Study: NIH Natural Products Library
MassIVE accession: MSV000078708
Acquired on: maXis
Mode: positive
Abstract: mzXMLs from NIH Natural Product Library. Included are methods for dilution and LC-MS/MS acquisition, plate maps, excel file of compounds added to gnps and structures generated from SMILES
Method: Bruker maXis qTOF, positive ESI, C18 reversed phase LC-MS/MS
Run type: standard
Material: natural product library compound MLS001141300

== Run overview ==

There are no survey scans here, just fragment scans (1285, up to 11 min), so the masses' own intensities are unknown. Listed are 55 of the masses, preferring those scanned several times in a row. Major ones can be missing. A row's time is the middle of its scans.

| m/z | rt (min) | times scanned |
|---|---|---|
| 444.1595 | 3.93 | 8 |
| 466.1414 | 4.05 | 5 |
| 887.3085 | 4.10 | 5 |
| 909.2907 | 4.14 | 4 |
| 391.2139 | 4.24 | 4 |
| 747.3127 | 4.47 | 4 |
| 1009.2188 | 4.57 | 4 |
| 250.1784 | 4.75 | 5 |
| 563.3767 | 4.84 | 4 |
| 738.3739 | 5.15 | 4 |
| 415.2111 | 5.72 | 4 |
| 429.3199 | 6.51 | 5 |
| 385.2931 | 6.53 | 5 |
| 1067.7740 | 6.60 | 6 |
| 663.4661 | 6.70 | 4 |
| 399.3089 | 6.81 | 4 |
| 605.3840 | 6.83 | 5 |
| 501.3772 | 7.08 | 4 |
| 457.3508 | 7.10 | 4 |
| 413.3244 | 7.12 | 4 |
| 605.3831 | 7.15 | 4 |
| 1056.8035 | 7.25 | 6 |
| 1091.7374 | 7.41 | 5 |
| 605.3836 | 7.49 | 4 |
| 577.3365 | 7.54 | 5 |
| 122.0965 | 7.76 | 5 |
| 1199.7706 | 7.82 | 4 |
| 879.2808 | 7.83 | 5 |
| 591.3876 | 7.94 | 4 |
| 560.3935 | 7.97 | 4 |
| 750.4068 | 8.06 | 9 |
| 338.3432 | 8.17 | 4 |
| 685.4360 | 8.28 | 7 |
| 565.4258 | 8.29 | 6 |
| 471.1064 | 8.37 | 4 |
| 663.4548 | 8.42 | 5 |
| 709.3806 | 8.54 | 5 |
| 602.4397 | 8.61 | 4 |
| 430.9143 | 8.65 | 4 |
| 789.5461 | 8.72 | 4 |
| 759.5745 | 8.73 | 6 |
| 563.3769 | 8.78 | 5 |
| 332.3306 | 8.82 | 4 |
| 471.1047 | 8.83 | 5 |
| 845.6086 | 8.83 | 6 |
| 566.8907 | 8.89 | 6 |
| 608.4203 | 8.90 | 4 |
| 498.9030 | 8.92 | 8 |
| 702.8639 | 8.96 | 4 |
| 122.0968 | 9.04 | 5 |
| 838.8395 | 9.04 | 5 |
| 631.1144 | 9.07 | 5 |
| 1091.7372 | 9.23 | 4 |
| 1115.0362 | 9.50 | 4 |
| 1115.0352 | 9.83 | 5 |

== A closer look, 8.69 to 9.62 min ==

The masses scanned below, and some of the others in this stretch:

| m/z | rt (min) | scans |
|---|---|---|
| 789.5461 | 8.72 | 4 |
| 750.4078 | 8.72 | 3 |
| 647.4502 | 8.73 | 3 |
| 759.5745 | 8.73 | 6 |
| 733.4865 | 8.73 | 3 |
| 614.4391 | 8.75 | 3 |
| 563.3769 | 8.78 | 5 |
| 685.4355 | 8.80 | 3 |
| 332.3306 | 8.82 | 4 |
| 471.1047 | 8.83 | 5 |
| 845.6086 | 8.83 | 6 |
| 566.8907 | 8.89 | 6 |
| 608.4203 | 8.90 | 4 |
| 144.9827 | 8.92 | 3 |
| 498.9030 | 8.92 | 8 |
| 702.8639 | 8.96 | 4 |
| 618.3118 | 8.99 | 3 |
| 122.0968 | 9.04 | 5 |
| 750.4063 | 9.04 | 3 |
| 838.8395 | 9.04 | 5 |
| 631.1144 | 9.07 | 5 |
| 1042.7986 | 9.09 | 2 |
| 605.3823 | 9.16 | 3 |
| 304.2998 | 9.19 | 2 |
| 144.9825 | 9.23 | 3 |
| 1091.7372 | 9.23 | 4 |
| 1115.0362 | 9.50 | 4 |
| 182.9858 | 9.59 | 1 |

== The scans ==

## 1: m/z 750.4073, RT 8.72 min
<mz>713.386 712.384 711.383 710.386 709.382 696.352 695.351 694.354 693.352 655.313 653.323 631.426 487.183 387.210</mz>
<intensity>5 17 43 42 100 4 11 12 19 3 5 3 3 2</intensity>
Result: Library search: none. Candidate ion formulas, none certain: C39H60NO13+, score 0.13. Precursor loses C4H8 to 694.354.

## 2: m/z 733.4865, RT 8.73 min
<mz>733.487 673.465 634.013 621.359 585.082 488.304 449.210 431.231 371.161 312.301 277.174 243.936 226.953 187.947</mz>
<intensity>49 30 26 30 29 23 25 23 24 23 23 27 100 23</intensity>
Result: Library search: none. No confident formula. Precursor loses C2H4O2 to 673.465.

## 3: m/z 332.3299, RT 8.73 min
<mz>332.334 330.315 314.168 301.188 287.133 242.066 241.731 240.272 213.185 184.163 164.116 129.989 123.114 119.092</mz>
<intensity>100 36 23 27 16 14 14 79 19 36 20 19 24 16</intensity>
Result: [M]+ of C23H42N; a weak lead is Benzyl-dimethyl-tetradecylammonium, CCCCCCCCCCCCCC[N+](C)(C)Cc1ccccc1 or something close to it.

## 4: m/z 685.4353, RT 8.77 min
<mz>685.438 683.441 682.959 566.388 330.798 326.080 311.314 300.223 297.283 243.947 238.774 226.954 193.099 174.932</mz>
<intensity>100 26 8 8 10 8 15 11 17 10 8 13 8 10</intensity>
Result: The ion is C42H63NaO4P+. Another ion of the same compound would help confirm this.

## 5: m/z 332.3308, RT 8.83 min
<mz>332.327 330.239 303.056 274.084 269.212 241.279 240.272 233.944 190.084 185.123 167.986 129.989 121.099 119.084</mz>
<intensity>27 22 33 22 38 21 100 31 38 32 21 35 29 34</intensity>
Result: [M]+ of C23H42N; a weak lead is Benzyl-dimethyl-tetradecylammonium, CCCCCCCCCCCCCC[N+](C)(C)Cc1ccccc1 or something close to it. Much of the strong signal is not assigned to this ion.

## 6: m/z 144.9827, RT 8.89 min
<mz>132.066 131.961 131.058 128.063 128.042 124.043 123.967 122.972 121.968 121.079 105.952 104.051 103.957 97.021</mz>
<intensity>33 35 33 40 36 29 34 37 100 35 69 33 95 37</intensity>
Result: Reads as inorganic or metal-containing ion. This scan alone may not settle the call.

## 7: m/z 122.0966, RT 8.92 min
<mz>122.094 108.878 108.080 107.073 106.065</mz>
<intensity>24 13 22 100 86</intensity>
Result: Tentatively N,N-Dimethylaniline, CN(C)c1ccccc1 (C8H11N, [M+H]+).
Ranked candidates for C8H11N [M+H]+:
- N,N-Dimethylaniline, CN(C)c1ccccc1, p=58%
- 2,4,6-Trimethylpyridine, Cc1cc(C)nc(C)c1, p=5%
- other, p=37%
Peaks:
- 108.080 C7H10N+
- 106.065 C7H8N+

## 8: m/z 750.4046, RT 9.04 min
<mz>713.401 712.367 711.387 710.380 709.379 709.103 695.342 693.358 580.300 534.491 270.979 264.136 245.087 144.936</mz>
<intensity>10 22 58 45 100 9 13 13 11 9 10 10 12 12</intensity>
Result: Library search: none. Candidate ion formulas, none certain: C39H60NO13+, score 0.20.

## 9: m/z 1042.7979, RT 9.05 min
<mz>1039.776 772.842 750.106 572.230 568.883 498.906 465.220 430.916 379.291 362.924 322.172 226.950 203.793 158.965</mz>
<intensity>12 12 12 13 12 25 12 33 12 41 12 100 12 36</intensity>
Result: Tentative composition C64H109NNaO8+. Another ion of the same compound would help confirm this. Much of the strong signal is not assigned to this ion.

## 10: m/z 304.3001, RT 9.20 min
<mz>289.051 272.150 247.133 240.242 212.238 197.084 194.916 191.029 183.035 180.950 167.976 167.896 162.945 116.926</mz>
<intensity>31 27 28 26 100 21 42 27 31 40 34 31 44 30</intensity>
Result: [M]+ of C21H38N; a weak lead is Benzododecinium, CCCCCCCCCCCC[N+](C)(C)Cc1ccccc1 or something close to it. Much of the strong signal is not assigned to this ion.

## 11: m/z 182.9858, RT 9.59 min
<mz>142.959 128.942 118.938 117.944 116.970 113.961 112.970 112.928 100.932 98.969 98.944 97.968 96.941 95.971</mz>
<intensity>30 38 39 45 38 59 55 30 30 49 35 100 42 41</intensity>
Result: Reads as inorganic or metal-containing ion. This scan alone may not settle the call.

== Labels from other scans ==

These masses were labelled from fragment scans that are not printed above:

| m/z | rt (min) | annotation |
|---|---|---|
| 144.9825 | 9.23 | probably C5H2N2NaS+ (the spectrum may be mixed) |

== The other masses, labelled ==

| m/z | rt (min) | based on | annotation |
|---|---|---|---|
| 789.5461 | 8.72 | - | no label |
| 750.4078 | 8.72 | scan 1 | no label |
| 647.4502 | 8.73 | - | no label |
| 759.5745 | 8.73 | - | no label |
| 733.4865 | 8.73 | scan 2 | no label |
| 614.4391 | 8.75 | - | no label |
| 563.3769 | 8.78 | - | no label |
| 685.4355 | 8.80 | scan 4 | probably C42H63NaO4P+ |
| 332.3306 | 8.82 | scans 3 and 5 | tentatively Benzyl-dimethyl-tetradecylammonium or an isomer, C23H42N [M]+, usually a lab contaminant |
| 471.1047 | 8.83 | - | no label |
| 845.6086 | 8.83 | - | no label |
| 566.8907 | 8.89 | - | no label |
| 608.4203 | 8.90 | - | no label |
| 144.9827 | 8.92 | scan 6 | probably an inorganic or metal-containing ion |
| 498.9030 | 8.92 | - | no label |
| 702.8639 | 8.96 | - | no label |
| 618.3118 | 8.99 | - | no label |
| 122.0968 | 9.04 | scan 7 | tentatively N,N-Dimethylaniline, C8H11N [M+H]+, usually a lab contaminant |
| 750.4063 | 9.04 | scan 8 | no label |
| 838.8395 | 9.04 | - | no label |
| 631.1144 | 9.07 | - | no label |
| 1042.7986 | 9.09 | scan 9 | tentatively C64H109NNaO8+ (the spectrum may be mixed) |
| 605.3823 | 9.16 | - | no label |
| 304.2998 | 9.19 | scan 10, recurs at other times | tentatively Benzododecinium or an isomer, C21H38N [M]+ (the spectrum may be mixed), usually a lab contaminant (perhaps background, or a peak's tail) |
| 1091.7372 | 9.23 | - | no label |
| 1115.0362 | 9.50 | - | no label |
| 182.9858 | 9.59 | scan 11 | probably an inorganic or metal-containing ion |